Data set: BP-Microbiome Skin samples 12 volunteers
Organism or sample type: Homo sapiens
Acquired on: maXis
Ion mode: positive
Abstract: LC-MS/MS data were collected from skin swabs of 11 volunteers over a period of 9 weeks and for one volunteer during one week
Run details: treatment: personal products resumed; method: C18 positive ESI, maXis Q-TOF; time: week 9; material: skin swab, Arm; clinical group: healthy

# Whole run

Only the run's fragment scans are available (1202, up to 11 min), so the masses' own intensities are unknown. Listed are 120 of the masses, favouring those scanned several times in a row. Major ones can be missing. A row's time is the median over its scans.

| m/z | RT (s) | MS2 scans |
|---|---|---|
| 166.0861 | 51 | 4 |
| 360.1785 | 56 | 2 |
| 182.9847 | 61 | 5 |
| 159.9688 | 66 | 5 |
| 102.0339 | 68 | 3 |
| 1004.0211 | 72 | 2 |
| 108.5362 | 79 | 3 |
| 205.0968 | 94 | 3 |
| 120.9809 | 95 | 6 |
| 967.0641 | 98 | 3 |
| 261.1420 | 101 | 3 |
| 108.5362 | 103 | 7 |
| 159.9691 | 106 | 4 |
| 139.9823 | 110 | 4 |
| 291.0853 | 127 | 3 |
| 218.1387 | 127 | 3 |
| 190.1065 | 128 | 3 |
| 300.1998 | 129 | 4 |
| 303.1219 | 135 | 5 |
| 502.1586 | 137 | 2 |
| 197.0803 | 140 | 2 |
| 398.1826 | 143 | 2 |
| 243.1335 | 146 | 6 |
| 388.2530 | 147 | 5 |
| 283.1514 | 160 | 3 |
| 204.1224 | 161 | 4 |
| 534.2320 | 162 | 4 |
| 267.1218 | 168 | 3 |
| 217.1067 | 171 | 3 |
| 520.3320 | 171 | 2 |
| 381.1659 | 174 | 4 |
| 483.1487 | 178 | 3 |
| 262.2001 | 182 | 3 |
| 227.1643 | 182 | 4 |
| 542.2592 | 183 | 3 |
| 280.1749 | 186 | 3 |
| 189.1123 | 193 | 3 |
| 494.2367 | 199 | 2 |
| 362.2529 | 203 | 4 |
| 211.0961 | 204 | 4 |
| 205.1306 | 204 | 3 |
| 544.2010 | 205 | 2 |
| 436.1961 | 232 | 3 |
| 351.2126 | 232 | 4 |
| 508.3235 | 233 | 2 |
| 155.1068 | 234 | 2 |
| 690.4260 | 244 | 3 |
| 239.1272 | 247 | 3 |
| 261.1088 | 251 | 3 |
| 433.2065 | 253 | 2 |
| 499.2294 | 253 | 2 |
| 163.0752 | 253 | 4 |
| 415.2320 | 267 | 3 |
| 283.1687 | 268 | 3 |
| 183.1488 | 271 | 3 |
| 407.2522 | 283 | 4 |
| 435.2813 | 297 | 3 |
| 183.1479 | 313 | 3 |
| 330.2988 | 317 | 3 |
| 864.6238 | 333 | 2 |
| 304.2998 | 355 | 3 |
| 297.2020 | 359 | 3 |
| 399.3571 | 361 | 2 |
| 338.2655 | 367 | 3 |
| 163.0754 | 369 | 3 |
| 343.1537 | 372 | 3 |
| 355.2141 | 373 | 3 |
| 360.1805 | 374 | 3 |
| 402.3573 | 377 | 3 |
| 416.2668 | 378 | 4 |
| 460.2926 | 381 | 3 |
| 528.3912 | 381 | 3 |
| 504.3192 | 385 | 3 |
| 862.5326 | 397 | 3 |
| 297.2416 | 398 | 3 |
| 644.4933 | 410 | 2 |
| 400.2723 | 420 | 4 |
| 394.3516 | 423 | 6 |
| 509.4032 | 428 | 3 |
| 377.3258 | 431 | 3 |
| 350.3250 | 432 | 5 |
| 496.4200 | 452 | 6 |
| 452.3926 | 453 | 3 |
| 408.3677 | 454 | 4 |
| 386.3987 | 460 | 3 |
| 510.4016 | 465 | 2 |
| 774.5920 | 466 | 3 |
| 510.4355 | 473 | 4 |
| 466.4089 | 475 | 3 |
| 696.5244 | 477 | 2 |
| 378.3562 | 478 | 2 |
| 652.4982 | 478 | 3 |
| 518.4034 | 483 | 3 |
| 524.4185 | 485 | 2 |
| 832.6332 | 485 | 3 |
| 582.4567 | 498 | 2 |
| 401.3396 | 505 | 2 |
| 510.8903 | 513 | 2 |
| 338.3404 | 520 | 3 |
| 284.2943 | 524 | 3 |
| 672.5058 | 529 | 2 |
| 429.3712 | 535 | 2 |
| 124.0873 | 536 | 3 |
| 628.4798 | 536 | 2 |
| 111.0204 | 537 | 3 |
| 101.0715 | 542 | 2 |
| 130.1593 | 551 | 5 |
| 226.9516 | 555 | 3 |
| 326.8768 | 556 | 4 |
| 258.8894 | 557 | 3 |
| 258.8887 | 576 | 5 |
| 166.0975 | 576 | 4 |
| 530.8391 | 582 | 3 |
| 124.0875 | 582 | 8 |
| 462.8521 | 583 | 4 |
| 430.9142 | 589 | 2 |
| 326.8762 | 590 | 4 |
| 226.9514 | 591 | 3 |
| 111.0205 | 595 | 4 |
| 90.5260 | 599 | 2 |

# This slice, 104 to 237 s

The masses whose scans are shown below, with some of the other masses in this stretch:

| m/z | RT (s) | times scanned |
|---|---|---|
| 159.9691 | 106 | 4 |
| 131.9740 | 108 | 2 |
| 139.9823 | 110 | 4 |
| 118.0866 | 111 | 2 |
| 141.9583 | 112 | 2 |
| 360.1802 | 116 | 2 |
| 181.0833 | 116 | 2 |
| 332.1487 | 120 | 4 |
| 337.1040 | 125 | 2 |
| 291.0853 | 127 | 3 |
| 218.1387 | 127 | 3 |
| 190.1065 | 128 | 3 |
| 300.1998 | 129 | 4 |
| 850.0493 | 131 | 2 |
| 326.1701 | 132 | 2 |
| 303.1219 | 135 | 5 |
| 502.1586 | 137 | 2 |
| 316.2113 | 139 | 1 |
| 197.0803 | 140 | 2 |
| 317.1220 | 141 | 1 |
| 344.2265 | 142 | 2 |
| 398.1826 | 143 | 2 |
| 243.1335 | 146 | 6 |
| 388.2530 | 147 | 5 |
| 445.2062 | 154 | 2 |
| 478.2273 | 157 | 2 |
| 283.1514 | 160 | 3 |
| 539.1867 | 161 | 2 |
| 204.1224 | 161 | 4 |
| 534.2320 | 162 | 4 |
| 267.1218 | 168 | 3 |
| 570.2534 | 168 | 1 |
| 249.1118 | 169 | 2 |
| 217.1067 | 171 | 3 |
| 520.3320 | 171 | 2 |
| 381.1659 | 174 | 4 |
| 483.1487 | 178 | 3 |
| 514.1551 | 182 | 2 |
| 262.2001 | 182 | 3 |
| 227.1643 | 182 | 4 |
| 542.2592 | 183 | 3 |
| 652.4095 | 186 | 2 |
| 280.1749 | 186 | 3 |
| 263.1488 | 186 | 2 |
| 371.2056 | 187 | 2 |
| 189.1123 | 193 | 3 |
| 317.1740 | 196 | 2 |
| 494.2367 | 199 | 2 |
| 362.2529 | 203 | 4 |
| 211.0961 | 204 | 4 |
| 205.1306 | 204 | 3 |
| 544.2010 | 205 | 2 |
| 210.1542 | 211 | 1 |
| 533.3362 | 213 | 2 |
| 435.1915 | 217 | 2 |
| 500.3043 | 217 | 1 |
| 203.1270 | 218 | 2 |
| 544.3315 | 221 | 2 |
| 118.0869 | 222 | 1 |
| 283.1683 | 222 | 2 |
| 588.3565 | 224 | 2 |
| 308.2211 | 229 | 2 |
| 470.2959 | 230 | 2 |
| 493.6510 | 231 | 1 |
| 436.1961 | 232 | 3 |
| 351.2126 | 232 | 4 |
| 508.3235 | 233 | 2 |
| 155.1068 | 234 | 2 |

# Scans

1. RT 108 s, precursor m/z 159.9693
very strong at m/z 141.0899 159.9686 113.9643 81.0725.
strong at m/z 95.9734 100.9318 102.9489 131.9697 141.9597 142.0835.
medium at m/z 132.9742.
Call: Best ion formula, uncertain: C4H2NO4S+. A better scan would help confirm this. Much of the strong signal is not assigned to this ion.

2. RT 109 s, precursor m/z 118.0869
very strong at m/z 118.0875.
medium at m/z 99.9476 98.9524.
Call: Ion formula C5H12NO2+; adduct and structure open. A better scan would help confirm this.

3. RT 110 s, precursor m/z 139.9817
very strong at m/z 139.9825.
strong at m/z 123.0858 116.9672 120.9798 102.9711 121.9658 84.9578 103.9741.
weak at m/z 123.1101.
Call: Reads as inorganic or metal-containing ion. A better scan would help confirm this.

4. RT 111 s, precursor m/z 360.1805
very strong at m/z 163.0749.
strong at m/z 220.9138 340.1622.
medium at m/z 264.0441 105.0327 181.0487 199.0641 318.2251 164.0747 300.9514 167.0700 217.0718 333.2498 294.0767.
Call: Best ion formula, uncertain: C20H26NO5+. A better scan would help confirm this.

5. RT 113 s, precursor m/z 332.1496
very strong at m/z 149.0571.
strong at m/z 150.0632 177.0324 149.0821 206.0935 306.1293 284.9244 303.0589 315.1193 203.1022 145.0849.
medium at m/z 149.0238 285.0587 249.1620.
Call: Best ion formula, uncertain: C18H22NO5+. Much of the strong signal is not assigned to this ion.

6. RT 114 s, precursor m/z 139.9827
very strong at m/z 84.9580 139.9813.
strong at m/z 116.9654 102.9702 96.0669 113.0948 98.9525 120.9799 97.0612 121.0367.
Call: Reads as inorganic or metal-containing ion. A better scan would help confirm this.

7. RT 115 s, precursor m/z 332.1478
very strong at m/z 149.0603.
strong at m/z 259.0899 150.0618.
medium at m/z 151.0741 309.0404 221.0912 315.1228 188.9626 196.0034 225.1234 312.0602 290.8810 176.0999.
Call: Best ion formula, uncertain: C18H22NO5+. A better scan would help confirm this.

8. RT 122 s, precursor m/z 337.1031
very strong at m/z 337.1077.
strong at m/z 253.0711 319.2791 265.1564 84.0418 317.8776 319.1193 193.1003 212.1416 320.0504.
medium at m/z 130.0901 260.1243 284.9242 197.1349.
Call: Best ion formula, uncertain: C18H18NaO5+. Another ion of the same compound would help confirm this. Much of the strong signal is not assigned to this ion.

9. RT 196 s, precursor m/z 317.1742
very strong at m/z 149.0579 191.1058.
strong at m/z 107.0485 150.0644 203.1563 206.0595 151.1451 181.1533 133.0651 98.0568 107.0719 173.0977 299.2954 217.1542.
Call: Best ion formula, uncertain: C19H25O4+. A better scan would help confirm this. Much of the strong signal is not assigned to this ion.

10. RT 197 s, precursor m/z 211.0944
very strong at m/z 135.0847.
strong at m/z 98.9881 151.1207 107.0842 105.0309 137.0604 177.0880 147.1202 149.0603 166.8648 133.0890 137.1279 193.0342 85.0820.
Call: Ion formula C9H16NaO4+; adduct and structure open. Another ion of the same compound would help confirm this. Much of the strong signal is not assigned to this ion.

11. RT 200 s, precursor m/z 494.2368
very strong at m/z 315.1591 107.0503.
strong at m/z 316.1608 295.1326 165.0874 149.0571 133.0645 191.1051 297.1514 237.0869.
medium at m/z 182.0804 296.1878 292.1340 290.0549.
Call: Best ion formula, uncertain: C25H36NO9+.
Peaks:
  316.1608 = C11H26NO9+
  315.1591 = C19H23O4+
  296.1878 = C16H26NO4+
  191.1051 = C12H15O2+
  182.0804 = C9H12NO3+
  133.0645 = C9H9O+
  107.0503 = C7H7O+

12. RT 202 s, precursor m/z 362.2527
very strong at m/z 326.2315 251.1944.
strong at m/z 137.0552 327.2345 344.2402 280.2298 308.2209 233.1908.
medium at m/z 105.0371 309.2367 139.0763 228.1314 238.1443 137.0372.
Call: Best ion formula, uncertain: C18H36NO6+. A better scan would help confirm this. Much of the strong signal is not assigned to this ion.

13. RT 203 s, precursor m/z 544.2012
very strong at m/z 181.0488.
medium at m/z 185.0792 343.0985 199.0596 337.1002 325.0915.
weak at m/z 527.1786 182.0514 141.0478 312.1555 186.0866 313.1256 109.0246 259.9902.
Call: Ion C24H34NO13+, likely [M+NH4]+ of C24H30O13; structure open.
Ranked candidates for C24H30O13 [M+NH4]+:
  COc1cc(C(=O)OCC2OC(Oc3cc(OC)c(OC)c(OC)c3)C(O)C(O)C2O)cc(OC)c1O: 20%
  something else: 80%
Peaks:
  527.1786 = C24H31O13+ (loss of NH3)
  325.0915 = C15H17O8+
  313.1256 = C15H21O7+
  199.0596 = C9H11O5+
  185.0792 = C9H13O4+
  181.0488 = C9H9O4+

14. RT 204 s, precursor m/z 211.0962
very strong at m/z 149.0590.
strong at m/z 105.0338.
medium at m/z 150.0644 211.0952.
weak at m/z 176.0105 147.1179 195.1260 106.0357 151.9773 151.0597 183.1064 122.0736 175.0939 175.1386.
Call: [M+H]+ of C11H14O4, probably 2-(2-Hydroxyethoxy)ethyl benzoate, O=C(OCCOCCO)c1ccccc1. A better scan would help confirm this.
Ranked candidates for C11H14O4 [M+H]+:
  2-(2-Hydroxyethoxy)ethyl benzoate, O=C(OCCOCCO)c1ccccc1: 77%
  something else: 23%
Peaks:
  211.0952 = precursor
  149.0590 = C9H9O2+ (piece *CCOC(=O)c1ccccc1)
  105.0338 = C7H5O+ benzoyl

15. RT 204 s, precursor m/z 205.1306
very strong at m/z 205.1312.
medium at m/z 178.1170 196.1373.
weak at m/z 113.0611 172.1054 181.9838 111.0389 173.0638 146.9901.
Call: Best ion formula, uncertain: C10H18N2NaO+. A better scan would help confirm this.

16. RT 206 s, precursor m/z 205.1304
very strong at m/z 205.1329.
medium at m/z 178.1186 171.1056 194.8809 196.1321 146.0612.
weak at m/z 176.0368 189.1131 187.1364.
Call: Best ion formula, uncertain: C10H18N2NaO+. A better scan would help confirm this.

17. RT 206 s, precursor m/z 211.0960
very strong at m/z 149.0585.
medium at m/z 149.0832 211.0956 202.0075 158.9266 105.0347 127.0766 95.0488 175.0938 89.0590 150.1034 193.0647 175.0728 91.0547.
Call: [M+H]+ of C11H14O4; best candidate, uncertain: 2-(2-Hydroxyethoxy)ethyl benzoate, O=C(OCCOCCO)c1ccccc1. A better scan would help confirm this.
Ranked candidates for C11H14O4 [M+H]+:
  2-(2-Hydroxyethoxy)ethyl benzoate, O=C(OCCOCCO)c1ccccc1: 58%
  something else: 42%
Peaks:
  211.0956 = precursor
  149.0585 = C9H9O2+ (loss of C2H6O2)
  127.0766 = C7H11O2+ (loss of C4H4O2)
  105.0347 = C7H5O+
  95.0488 = C6H7O+
  91.0547 = C7H7+
  89.0590 = C4H9O2+

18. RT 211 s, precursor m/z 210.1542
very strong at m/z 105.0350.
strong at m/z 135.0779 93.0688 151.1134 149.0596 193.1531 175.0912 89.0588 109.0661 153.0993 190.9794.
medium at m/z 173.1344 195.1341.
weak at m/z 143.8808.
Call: No confident formula. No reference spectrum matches.

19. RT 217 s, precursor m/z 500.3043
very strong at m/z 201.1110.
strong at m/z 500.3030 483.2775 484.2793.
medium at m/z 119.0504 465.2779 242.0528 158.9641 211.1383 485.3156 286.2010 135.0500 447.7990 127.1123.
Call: Mass differences fit NH3 to 483.2775. No confident formula. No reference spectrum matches.

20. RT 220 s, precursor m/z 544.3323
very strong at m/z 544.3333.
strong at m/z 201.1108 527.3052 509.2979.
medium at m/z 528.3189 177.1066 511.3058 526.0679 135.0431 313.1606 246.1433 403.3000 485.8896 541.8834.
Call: Mass differences fit NH3 to 527.3052, H2O + NH3 to 509.2979. No confident formula. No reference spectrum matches.

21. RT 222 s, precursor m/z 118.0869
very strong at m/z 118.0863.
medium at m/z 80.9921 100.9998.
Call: Ion formula C5H12NO2+; adduct and structure open. A better scan would help confirm this.

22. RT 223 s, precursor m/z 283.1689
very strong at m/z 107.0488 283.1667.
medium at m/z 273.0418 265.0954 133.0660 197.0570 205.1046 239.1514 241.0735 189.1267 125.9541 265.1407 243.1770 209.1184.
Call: Best ion formula, uncertain: C19H23O2+. A better scan would help confirm this.

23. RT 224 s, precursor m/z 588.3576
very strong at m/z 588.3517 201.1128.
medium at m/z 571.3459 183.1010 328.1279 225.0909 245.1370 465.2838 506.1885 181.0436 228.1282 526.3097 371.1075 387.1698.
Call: No confident formula. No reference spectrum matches.

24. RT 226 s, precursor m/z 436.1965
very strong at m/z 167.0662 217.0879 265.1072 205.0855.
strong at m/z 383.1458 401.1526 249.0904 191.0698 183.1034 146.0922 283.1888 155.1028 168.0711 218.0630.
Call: Best ion formula, uncertain: C22H30NO8+.
Peaks:
  383.1458 = C22H23O6+ (loss of 2 H2O + NH3)
  283.1888 = C16H27O4+
  265.1072 = C14H17O5+
  205.0855 = C12H13O3+
  191.0698 = C11H11O3+

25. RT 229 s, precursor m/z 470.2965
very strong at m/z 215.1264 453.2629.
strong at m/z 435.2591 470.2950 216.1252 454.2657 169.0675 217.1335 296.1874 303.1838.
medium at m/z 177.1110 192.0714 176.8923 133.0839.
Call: Mass differences fit H2O + NH3 to 435.2591. No confident formula. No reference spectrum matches.

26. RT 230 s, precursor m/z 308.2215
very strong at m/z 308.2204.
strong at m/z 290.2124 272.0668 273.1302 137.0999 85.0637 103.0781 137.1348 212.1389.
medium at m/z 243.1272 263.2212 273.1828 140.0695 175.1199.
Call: Best ion formula, uncertain: C18H30NO3+. Much of the strong signal is not assigned to this ion.

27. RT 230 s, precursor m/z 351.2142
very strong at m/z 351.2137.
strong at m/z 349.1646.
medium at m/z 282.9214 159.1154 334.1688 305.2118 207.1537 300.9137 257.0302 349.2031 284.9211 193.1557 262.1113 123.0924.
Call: Best ion formula, uncertain: C20H31O5+. A better scan would help confirm this. Much of the strong signal is not assigned to this ion.

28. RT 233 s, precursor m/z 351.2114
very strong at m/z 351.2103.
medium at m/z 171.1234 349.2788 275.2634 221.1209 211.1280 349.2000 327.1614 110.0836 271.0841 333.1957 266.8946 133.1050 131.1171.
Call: Best ion formula, uncertain: C18H32NaO5+. Another ion of the same compound would help confirm this. Much of the strong signal is not assigned to this ion.

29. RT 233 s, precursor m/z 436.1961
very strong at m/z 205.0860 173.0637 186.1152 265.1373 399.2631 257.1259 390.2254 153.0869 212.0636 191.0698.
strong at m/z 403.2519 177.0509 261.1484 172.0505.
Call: Best ion formula, uncertain: C22H30NO8+. A better scan would help confirm this. Much of the strong signal is not assigned to this ion.

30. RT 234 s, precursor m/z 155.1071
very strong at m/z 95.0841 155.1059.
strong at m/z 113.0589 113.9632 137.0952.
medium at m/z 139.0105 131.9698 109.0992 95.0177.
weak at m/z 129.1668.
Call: Ion C9H15O2+, likely [M+H]+ of C9H14O2; structure open.
Ranked candidates for C9H14O2 [M+H]+:
  5-methyl-1-oxaspiro[3.5]nonan-2-one, CC1CCCCC12CC(=O)O2: 16%
  5-pentyl-3H-furan-2-one, CCCCCC1=CCC(=O)O1: 13%
  something else: 71%
Peaks:
  155.1059 = precursor
  137.0952 = C9H13O+ (loss of H2O)
  113.0589 = C6H9O2+ (loss of C3H6)
  95.0841 = C7H11+ (loss of C2H4O2)

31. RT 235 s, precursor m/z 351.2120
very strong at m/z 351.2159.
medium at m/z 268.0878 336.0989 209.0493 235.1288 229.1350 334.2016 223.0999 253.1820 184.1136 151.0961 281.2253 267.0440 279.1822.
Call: Best ion formula, uncertain: C18H32NaO5+. Another ion of the same compound would help confirm this.

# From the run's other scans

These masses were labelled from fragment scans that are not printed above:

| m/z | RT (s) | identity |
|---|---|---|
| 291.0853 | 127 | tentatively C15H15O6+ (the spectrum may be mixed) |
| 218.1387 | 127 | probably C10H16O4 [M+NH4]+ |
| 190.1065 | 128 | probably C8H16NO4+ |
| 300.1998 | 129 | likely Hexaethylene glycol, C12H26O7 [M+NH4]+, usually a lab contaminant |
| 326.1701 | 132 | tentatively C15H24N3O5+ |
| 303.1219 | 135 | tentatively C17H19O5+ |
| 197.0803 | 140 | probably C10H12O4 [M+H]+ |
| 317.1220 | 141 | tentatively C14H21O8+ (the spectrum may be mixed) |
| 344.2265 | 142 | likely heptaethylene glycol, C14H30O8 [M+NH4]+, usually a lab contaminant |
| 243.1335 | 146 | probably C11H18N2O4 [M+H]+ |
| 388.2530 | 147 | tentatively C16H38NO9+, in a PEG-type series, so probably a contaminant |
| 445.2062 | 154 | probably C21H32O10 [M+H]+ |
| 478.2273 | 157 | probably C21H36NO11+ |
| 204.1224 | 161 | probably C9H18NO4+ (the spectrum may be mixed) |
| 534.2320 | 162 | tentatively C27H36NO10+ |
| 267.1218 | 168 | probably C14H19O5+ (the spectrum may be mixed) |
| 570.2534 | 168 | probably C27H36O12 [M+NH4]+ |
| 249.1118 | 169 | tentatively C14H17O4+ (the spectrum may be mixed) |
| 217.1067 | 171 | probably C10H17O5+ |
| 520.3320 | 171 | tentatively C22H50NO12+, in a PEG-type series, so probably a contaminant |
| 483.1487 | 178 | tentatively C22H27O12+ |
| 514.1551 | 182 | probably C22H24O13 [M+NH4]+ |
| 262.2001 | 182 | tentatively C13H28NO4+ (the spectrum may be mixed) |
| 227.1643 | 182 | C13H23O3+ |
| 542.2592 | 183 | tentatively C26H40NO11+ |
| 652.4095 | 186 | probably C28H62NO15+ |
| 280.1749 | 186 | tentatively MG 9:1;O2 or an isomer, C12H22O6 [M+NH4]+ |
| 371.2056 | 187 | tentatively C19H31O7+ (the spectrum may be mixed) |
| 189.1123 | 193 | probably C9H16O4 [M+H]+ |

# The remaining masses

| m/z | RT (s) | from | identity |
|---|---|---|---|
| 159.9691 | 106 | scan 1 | tentatively C4H2NO4S+ (the spectrum may be mixed) |
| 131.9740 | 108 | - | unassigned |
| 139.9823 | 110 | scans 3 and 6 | probably an inorganic or metal-containing ion |
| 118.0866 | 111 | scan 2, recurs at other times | probably C5H12NO2+ (perhaps background, or a peak's tail) |
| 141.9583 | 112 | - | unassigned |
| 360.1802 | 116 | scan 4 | tentatively C20H26NO5+ |
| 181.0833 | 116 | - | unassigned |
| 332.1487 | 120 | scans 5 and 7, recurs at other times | tentatively C18H22NO5+ (the spectrum may be mixed) (perhaps background, or a peak's tail) |
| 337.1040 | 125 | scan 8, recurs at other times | tentatively C18H18NaO5+ (the spectrum may be mixed) (perhaps background, or a peak's tail) |
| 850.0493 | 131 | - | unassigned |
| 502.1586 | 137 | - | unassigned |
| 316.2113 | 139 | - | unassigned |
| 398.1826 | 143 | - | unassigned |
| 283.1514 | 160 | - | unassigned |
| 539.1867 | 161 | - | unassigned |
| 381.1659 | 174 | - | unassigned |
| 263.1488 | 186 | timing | probably [M+H]+ of the molecule that gives 280.1749 (tentatively MG 9:1;O2 or an isomer) |
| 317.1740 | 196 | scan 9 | tentatively C19H25O4+ (the spectrum may be mixed) |
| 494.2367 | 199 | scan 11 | tentatively C25H36NO9+ |
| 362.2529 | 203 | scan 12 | tentatively C18H36NO6+ (the spectrum may be mixed) |
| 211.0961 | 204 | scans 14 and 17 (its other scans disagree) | likely 2-(2-Hydroxyethoxy)ethyl benzoate, C11H14O4 [M+H]+, usually a lab contaminant |
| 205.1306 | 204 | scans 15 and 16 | tentatively C10H18N2NaO+ |
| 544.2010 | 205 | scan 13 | probably C24H30O13 [M+NH4]+ |
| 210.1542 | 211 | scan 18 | unassigned |
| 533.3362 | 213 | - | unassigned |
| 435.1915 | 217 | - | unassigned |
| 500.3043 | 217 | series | likely an ethoxylated polymer, in a series 44.026 Da apart in neutral mass |
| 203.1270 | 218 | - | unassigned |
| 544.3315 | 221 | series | likely an ethoxylated polymer, in a series 44.026 Da apart in neutral mass |
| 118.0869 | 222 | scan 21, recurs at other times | probably C5H12NO2+ (perhaps background, or a peak's tail) |
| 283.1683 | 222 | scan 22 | tentatively C19H23O2+ |
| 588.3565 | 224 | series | likely an ethoxylated polymer, in a series 44.026 Da apart in neutral mass |
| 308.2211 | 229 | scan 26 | tentatively C18H30NO3+ (the spectrum may be mixed) |
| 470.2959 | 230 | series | likely an ethoxylated polymer, in a series 44.026 Da apart in neutral mass |
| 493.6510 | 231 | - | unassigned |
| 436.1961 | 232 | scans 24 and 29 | tentatively C22H30NO8+ |
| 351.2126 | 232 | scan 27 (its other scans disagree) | tentatively C20H31O5+ (the spectrum may be mixed) |
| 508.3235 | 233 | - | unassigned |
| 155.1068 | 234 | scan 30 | probably C9H14O2 [M+H]+ |

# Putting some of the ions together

- At 186 s, 2 masses probably come from one molecule, tentatively MG 9:1;O2 or an isomer (C12H22O6): 280.1749 [M+NH4]+ and 263.1488 [M+H]+.